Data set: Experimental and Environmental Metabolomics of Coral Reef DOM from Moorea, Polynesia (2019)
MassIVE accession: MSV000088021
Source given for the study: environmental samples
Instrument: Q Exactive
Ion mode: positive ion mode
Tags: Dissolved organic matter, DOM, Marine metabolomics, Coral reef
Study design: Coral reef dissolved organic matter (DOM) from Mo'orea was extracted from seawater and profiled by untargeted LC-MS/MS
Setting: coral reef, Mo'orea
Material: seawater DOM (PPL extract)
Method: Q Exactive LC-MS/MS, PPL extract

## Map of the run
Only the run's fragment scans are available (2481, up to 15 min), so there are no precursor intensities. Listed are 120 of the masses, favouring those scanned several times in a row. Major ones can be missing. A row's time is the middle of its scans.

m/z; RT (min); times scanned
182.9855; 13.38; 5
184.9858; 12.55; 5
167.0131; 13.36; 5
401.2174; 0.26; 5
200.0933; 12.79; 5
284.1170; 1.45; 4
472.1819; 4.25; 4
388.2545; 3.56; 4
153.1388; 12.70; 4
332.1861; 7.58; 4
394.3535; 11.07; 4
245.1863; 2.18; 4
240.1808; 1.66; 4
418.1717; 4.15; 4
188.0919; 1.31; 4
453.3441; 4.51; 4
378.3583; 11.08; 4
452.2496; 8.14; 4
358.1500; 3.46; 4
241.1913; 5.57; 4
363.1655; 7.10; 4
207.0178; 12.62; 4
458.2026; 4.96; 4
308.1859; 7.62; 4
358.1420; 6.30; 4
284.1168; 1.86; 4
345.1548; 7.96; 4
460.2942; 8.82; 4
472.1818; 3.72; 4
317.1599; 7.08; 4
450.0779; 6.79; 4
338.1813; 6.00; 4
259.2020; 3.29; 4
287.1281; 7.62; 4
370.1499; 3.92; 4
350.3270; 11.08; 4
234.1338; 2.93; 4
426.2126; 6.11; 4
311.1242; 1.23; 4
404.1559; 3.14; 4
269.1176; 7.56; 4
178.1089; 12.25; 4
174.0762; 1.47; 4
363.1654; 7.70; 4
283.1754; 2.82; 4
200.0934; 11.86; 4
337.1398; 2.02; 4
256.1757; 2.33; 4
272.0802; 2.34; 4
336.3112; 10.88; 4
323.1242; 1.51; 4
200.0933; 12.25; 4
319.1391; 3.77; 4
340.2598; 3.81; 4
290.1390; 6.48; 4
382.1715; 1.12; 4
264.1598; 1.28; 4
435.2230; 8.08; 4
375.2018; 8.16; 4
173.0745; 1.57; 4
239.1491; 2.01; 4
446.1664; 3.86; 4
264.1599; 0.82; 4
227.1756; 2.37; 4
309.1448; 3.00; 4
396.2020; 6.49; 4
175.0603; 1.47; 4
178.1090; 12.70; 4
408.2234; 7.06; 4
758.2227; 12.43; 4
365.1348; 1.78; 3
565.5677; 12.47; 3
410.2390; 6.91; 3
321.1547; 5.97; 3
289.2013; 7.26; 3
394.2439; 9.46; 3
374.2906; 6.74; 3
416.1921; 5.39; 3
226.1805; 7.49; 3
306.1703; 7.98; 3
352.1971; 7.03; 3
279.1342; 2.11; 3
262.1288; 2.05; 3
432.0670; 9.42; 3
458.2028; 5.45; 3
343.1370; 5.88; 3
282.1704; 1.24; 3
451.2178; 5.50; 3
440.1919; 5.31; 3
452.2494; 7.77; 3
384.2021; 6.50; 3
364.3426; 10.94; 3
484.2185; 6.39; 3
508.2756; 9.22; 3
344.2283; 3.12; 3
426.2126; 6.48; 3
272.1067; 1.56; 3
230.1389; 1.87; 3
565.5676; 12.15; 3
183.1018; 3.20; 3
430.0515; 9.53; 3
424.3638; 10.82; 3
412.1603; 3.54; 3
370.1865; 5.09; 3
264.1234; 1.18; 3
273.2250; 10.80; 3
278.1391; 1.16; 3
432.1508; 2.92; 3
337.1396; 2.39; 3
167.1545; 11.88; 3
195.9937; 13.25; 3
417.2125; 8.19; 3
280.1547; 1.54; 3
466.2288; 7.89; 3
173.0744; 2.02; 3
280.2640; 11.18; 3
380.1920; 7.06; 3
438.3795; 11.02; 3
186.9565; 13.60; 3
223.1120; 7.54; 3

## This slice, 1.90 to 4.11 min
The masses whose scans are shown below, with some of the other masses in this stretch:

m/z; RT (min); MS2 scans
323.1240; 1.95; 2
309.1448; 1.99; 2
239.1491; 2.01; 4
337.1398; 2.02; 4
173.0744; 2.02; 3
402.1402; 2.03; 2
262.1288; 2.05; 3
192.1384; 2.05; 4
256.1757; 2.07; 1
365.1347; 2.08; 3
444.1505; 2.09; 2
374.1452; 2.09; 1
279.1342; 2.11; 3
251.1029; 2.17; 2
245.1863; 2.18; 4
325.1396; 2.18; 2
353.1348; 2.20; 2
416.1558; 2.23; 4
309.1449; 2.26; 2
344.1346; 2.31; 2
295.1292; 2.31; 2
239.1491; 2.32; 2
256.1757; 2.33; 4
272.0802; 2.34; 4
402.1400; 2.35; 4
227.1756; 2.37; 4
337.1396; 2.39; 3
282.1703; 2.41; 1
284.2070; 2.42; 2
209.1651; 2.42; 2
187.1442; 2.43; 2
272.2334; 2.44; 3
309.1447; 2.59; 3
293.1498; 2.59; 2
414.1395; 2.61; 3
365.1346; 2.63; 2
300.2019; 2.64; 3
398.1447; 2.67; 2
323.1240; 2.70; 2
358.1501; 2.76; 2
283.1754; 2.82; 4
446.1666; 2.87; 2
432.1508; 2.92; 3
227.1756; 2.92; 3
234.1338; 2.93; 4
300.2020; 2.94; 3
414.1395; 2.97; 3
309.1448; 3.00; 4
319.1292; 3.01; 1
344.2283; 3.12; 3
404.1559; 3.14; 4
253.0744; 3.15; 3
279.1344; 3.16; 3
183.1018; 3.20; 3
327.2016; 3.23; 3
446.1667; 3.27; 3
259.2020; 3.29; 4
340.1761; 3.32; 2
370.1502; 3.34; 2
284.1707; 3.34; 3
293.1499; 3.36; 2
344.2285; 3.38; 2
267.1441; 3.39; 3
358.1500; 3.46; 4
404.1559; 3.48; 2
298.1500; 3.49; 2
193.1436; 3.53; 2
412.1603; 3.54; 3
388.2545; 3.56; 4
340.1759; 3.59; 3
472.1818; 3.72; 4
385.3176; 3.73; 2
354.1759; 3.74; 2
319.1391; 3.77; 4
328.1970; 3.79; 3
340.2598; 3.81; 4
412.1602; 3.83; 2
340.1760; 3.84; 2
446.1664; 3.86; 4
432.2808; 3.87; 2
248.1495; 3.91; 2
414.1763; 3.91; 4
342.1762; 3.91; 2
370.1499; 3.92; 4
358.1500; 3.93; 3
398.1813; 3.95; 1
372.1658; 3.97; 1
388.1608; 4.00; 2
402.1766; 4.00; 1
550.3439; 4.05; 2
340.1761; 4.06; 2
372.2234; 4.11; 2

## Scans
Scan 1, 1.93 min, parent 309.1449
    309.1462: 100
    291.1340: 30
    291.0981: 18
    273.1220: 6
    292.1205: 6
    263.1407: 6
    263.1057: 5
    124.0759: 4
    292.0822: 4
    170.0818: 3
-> Mass differences fit H2O to 291.1340. Peaks explained: 291.1340 C15H19N2O4+, 170.0818 C8H12NO3+, 124.0759 C7H10NO+. Composition C15H21N2O5+; not identified further.

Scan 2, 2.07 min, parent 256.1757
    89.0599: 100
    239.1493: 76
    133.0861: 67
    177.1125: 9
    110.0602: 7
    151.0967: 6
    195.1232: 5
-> [M+NH4]+ of C10H22O6: pentaethylene glycol, OCCOCCOCCOCCOCCO. (p = 0.91). Class: Organooxygen compounds.
Possible structures for C10H22O6 [M+NH4]+ (probability): pentaethylene glycol, OCCOCCOCCOCCOCCO, p=91%; other, p=9%

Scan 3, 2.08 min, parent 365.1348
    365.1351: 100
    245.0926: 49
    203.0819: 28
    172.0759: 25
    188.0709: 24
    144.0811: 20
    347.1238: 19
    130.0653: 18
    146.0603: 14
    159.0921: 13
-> C17H21N2O7+; most likely C17H20N2O7 as [M+H]+. No structure assigned. (p = 0.91)

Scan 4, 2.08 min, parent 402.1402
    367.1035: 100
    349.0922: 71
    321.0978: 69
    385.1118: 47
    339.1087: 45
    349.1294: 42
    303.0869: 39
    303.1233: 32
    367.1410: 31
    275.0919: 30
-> C17H24NO10+; most likely C17H20O10 as [M+NH4]+. No structure assigned. (p = 0.98)

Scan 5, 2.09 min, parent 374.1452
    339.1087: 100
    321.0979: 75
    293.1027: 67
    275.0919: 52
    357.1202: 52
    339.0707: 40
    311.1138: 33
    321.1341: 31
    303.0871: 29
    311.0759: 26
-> C16H24NO9+; most likely C16H20O9 as [M+NH4]+. No structure assigned. (p = 0.99)

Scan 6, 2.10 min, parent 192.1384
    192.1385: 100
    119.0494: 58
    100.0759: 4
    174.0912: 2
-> Assigned ions: 119.0494 C8H7O+, 100.0759 C5H10NO+. Composition C12H18NO+; not identified further. (p = 1.00) Class: Benzene and substituted derivatives.

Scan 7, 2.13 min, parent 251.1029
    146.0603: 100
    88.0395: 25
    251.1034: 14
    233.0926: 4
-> Fragment formulas: 233.0926 C12H13N2O3+, 146.0603 C9H8NO+, 88.0395 C3H6NO2+. C12H15N2O4+; most likely C12H14N2O4 as [M+H]+. No structure assigned. (p = 0.80).
Possible structures for C12H14N2O4 [M+H]+ (probability): COC(=O)C(N)CC1(O)C(=O)Nc2ccccc21 (in silico), p=10%; other, p=90%

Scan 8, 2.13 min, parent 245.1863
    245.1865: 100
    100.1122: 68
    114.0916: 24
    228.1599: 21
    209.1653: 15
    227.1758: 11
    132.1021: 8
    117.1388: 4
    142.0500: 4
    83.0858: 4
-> Assigned ions: 114.0916 C6H12NO+, 100.1122 C6H14N+. C12H25N2O3+; most likely C12H24N2O3 as [M+H]+. No structure assigned. (p = 0.99).
Possible structures for C12H24N2O3 [M+H]+ (probability): 6-(6-aminohexylamino)-6-oxohexanoic acid, NCCCCCCNC(=O)CCCCC(=O)O (in silico), p=9%; N-(6-aminohexanoyl)-6-aminohexanoic acid, NCCCCCC(=O)NCCCCCC(=O)O, p=4%; other, p=87%

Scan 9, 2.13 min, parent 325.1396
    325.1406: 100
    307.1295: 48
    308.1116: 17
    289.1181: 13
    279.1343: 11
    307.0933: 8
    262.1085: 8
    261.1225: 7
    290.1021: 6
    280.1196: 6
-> Composition C15H21N2O6+; not identified further. (p = 0.99)

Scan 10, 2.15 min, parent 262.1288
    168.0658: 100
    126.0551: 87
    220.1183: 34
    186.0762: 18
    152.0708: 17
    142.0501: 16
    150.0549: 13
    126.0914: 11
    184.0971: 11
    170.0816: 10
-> Composition C11H20NO6+; not identified further. (p = 1.00)

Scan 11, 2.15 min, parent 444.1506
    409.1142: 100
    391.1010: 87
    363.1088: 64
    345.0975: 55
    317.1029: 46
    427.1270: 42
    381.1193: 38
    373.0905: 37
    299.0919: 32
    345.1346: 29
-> C19H26NO11+; most likely C19H22O11 as [M+NH4]+. No structure assigned. (p = 0.97)

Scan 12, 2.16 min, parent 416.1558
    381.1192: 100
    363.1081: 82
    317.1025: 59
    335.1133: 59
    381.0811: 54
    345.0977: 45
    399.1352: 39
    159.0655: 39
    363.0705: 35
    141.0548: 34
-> Assigned product ions: 381.1192 C18H21O9+, 363.1081 C18H19O8+, 317.1025 C17H17O6+. C18H26NO10+; most likely C18H22O10 as [M+NH4]+. No structure assigned. (p = 0.96)

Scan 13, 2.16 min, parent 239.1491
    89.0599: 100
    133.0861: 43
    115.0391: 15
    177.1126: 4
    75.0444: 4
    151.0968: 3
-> Comes out with scan 2, and the two masses fit one molecule, C10H22O6, as [M+NH4]+ there and [M+H]+ here. So this ion is probably C10H23O6+.

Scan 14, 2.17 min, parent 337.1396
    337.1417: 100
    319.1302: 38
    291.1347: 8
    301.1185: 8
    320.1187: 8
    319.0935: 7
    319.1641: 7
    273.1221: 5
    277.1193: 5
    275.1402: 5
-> C16H21N2O6+; most likely C16H20N2O6 as [M+H]+. No structure assigned. (p = 0.71)

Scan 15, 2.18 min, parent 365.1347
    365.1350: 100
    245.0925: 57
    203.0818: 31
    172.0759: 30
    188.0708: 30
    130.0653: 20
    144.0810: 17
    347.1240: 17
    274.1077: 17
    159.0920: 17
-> Assigned ions: 245.0925 C13H13N2O3+, 203.0818 C11H11N2O2+. C17H21N2O7+; most likely C17H20N2O7 as [M+H]+. No structure assigned. (p = 0.90)

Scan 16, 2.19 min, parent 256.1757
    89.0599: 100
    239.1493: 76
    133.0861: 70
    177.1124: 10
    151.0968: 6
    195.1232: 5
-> [M+NH4]+ of C10H22O6: pentaethylene glycol, OCCOCCOCCOCCOCCO. (p = 0.91). Class: Organooxygen compounds.
Possible structures for C10H22O6 [M+NH4]+ (probability): pentaethylene glycol, OCCOCCOCCOCCOCCO, p=91%; other, p=9%

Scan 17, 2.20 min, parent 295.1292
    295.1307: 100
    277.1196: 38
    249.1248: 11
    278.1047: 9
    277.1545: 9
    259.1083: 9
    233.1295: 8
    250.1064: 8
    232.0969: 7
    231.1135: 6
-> Composition C14H19N2O5+; not identified further. (p = 1.00)

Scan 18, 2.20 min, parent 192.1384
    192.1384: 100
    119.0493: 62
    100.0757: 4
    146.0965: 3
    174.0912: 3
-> Composition C12H18NO+; not identified further. (p = 1.00) Class: Benzene and substituted derivatives.

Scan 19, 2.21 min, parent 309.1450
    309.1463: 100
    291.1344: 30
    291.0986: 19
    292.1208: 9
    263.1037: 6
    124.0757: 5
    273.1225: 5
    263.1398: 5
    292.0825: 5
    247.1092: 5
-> Composition C15H21N2O5+; not identified further. (p = 0.99)

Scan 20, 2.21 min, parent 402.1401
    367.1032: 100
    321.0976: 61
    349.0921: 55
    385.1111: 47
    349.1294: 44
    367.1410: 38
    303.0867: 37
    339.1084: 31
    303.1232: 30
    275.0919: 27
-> C17H24NO10+; most likely C17H20O10 as [M+NH4]+. No structure assigned. (p = 0.94)

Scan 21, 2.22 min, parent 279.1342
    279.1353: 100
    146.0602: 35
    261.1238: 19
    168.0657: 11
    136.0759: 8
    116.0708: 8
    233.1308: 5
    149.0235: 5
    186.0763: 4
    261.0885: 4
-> Composition C14H19N2O4+; not identified further. (p = 0.97)

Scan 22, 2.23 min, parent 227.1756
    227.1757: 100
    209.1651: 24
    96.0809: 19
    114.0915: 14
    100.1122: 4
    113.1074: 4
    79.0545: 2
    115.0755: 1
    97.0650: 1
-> Composition C12H23N2O2+; not identified further. (p = 0.99)

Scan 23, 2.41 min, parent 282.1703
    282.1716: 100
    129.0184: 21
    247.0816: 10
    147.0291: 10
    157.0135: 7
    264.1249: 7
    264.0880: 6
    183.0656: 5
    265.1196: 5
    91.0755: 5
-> Peaks explained: 183.0656 C9H11O4+, 129.0184 C5H5O4+, 91.0755 C4H11O2+. Composition C15H24NO4+; not identified further.

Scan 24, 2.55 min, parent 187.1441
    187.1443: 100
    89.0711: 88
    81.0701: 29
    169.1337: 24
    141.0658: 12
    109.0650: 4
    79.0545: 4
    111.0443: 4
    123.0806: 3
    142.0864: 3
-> C9H19N2O2+; most likely C9H18N2O2 as [M+H]+. No structure assigned. (p = 0.87)

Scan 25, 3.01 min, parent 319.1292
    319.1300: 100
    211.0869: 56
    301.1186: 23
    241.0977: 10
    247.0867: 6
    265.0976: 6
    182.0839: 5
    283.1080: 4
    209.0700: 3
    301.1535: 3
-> Assigned product ions: 301.1186 C16H17N2O4+, 241.0977 C14H13N2O2+, 211.0869 C13H11N2O+. C16H19N2O5+; most likely C16H18N2O5 as [M+H]+. No structure assigned. (p = 0.96).
Possible structures for C16H18N2O5 [M+H]+ (probability): 1-(1H-perimidin-2-yl)pentane-1,2,3,4,5-pentol, OCC(O)C(O)C(O)C(O)C1=Nc2cccc3cccc(c23)N1, p=16%; 1-(9H-pyrido[3,4-b]indol-1-yl)pentane-1,2,3,4,5-pentol, OCC(O)C(O)C(O)C(O)c1nccc2c1[nH]c1ccccc12 (in silico), p=13%; 1-(1H-benzo[f]benzimidazol-2-yl)pentane-1,2,3,4,5-pentol, OCC(O)C(O)C(O)C(O)c1nc2cc3ccccc3cc2[nH]1, p=13%; OCc1cc2c([nH]c3ccccc32)c(C(O)C(O)C(O)CO)n1, p=6%; other, p=52%

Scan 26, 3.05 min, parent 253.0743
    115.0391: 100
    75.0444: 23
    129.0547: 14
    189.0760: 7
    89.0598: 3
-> By mass alone: 129.0547 C6H9O3+, 115.0391 C5H7O3+, 75.0444 C3H7O2+. Formula candidates: C9H17O6S+ 0.88. If right, neutral C9H16O6S, [M+H]+.

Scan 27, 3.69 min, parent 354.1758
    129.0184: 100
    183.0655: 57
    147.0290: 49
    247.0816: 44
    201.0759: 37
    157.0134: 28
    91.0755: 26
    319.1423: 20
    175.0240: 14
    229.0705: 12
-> Ion formula probably C14H28NO9+. This ion alone may not settle the call. (p = 0.83)

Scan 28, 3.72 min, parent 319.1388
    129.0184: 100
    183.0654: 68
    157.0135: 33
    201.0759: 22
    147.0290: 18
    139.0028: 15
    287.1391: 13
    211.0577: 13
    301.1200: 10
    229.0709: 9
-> Peaks explained: 229.0709 C10H13O6+, 201.0759 C9H13O5+, 183.0654 C9H11O4+, 157.0135 C6H5O5+, 147.0290 C5H7O5+, 129.0184 C5H5O4+. C14H23O8+; most likely C14H22O8 as [M+H]+. No structure assigned. (p = 0.85)

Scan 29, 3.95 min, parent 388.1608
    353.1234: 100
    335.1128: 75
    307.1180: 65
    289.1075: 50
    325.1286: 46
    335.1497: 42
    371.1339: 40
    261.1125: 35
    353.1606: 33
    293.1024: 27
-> Peaks explained: 371.1339 C17H23O9+, 353.1234 C17H21O8+, 335.1128 C17H19O7+, 325.1286 C16H21O7+, 307.1180 C16H19O6+, 289.1075 C16H17O5+. C17H26NO9+; most likely C17H22O9 as [M+NH4]+. No structure assigned. (p = 0.99) Class: Prenol lipids.

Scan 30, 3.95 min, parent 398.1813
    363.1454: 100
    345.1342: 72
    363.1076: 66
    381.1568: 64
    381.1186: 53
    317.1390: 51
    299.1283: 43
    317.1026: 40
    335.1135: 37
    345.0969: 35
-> C19H28NO8+; most likely C19H24O8 as [M+NH4]+. No structure assigned. (p = 0.99)

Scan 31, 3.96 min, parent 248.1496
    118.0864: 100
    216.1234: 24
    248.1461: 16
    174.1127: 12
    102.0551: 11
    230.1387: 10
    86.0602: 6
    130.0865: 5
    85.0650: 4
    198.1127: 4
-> C11H22NO5+; most likely C11H21NO5 as [M+H]+. No structure assigned. (p = 0.99) Class: Carboxylic acids and derivatives.

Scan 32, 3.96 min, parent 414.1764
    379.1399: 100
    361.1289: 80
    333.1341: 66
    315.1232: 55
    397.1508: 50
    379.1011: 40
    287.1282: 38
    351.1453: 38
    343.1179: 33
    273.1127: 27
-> C19H28NO9+; most likely C19H24O9 as [M+NH4]+. No structure assigned. (p = 0.98)

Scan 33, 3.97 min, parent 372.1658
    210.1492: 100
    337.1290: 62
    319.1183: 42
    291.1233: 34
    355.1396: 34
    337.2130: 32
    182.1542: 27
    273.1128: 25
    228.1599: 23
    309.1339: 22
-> Composition C17H26NO8+; not identified further. (p = 1.00)

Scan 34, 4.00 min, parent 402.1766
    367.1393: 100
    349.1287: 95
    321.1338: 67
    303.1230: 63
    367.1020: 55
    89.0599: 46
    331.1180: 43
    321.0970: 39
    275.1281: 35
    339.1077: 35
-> C18H28NO9+; most likely C18H24O9 as [M+NH4]+. No structure assigned. (p = 1.00)

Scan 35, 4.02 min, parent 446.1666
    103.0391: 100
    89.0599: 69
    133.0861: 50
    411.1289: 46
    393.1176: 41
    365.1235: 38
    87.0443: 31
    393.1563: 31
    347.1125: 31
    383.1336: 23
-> C19H28NO11+; most likely C19H24O11 as [M+NH4]+. No structure assigned. (p = 0.91)

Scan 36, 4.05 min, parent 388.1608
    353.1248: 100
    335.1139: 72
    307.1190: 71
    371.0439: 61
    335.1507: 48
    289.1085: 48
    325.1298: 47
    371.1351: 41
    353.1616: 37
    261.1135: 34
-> C17H26NO9+; most likely C17H22O9 as [M+NH4]+. No structure assigned. (p = 0.98) Class: Prenol lipids.

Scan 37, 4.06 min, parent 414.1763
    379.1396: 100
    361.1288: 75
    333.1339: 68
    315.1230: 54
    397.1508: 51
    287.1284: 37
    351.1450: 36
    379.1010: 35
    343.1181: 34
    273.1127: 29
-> C19H28NO9+; most likely C19H24O9 as [M+NH4]+. No structure assigned. (p = 0.98)

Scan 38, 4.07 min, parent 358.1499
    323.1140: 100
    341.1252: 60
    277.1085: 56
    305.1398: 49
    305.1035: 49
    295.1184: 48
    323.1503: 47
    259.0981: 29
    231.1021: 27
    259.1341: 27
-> Fragment formulas: 323.1140 C16H19O7+, 305.1035 C16H17O6+, 295.1184 C15H19O6+, 277.1085 C15H17O5+. C16H24NO8+; most likely C16H20O8 as [M+NH4]+. No structure assigned. (p = 0.96)

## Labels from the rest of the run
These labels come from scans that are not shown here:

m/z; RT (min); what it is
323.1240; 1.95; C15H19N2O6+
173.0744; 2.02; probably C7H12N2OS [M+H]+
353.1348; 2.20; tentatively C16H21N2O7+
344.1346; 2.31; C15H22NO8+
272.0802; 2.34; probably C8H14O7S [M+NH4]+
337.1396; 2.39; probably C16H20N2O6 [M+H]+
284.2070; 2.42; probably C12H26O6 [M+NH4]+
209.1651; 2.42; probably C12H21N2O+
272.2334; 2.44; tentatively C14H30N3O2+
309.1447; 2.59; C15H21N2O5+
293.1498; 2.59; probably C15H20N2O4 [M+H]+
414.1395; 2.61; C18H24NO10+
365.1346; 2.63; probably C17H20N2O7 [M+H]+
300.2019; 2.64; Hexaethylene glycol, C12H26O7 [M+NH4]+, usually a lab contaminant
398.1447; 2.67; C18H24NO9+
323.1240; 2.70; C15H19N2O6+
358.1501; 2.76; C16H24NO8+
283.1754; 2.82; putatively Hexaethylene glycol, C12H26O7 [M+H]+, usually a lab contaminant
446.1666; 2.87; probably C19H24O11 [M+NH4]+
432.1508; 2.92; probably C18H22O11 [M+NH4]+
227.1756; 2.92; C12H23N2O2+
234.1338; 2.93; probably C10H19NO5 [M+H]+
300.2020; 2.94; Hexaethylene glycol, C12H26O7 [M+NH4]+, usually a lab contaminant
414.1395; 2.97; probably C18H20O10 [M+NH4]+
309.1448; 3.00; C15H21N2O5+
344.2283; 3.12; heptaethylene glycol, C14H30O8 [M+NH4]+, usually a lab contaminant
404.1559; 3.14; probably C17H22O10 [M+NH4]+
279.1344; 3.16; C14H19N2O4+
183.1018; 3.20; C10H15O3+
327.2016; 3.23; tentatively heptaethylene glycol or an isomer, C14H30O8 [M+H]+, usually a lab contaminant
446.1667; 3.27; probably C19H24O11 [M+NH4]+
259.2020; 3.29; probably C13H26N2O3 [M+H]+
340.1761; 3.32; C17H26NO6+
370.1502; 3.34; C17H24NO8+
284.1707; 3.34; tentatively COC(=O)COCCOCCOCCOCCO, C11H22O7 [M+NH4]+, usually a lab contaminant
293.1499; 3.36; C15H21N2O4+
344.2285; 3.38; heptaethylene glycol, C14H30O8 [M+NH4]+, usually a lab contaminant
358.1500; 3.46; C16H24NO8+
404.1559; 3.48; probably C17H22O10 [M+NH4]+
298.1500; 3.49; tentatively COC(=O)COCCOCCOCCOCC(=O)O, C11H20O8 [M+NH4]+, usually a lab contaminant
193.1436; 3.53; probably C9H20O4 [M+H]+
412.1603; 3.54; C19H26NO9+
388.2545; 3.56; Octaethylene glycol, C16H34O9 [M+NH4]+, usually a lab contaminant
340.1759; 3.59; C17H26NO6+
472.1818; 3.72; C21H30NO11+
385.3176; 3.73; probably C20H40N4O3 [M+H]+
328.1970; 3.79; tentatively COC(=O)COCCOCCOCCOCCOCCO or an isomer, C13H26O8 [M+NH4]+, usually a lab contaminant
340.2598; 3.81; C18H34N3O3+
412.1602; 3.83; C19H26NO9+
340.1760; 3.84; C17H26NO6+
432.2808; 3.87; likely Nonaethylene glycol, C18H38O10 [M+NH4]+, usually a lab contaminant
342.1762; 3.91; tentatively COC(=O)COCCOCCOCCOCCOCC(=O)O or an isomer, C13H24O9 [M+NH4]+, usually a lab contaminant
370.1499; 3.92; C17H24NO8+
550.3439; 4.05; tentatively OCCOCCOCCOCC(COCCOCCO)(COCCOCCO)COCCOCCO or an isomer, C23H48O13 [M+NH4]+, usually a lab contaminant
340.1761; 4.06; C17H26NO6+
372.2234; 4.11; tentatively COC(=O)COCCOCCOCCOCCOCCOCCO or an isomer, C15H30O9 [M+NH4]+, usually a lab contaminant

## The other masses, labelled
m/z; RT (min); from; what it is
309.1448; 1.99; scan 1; probably C15H21N2O5+
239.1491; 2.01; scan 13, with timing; probably [M+H]+ of the molecule that gives 256.1757 (pentaethylene glycol), usually a lab contaminant
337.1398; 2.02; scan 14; probably C16H20N2O6 [M+H]+
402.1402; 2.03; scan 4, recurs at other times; probably C17H20O10 [M+NH4]+ (perhaps background, or a peak's tail)
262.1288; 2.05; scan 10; C11H20NO6+
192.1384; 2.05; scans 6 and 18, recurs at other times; C12H18NO+ (perhaps background, or a peak's tail)
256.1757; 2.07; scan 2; pentaethylene glycol, C10H22O6 [M+NH4]+, usually a lab contaminant
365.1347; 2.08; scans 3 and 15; probably C17H20N2O7 [M+H]+
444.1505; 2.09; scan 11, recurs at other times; probably C19H22O11 [M+NH4]+ (perhaps background, or a peak's tail)
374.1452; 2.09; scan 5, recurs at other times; probably C16H20O9 [M+NH4]+ (perhaps background, or a peak's tail)
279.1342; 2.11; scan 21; C14H19N2O4+
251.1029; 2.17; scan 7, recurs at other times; probably C12H14N2O4 [M+H]+ (perhaps background, or a peak's tail)
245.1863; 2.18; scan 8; probably C12H24N2O3 [M+H]+
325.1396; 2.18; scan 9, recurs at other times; C15H21N2O6+ (perhaps background, or a peak's tail)
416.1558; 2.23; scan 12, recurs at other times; probably C18H22O10 [M+NH4]+ (perhaps background, or a peak's tail)
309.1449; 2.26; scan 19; C15H21N2O5+
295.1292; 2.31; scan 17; C14H19N2O5+
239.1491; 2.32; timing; probably [M+H]+ of the molecule that gives 256.1757 (pentaethylene glycol), usually a lab contaminant
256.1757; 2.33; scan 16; pentaethylene glycol, C10H22O6 [M+NH4]+, usually a lab contaminant
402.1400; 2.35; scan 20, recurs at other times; probably C17H20O10 [M+NH4]+ (perhaps background, or a peak's tail)
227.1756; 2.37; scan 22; C12H23N2O2+
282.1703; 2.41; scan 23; probably C15H24NO4+
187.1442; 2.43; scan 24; probably C9H18N2O2 [M+H]+
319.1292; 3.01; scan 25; probably C16H18N2O5 [M+H]+
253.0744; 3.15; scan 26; unlabelled
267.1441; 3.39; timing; probably [M+H]+ of the molecule that gives 284.1707 (tentatively COC(=O)COCCOCCOCCOCCO), usually a lab contaminant
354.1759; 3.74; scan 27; tentatively C14H28NO9+
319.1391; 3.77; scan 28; probably C14H22O8 [M+H]+
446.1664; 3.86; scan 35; probably C19H24O11 [M+NH4]+
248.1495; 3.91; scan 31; probably C11H21NO5 [M+H]+
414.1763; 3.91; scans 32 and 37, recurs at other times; probably C19H24O9 [M+NH4]+ (perhaps background, or a peak's tail)
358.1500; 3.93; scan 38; probably C16H20O8 [M+NH4]+
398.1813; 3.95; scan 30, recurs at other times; probably C19H24O8 [M+NH4]+ (perhaps background, or a peak's tail)
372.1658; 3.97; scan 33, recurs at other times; C17H26NO8+ (perhaps background, or a peak's tail)
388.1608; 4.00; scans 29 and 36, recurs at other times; probably C17H22O9 [M+NH4]+ (perhaps background, or a peak's tail)
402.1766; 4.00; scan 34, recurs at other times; probably C18H24O9 [M+NH4]+ (perhaps background, or a peak's tail)

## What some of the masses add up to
- At 2.07 min, 2 masses probably come from one molecule, pentaethylene glycol (C10H22O6), usually a lab contaminant: 256.1757 [M+NH4]+ and 239.1491 [M+H]+.
- At 2.33 min, 2 masses probably come from one molecule, pentaethylene glycol (C10H22O6), usually a lab contaminant: 256.1757 [M+NH4]+ and 239.1491 [M+H]+.
- At 3.34 min, 2 masses probably come from one molecule, tentatively COC(=O)COCCOCCOCCOCCO (C11H22O7), usually a lab contaminant: 284.1707 [M+NH4]+ and 267.1441 [M+H]+.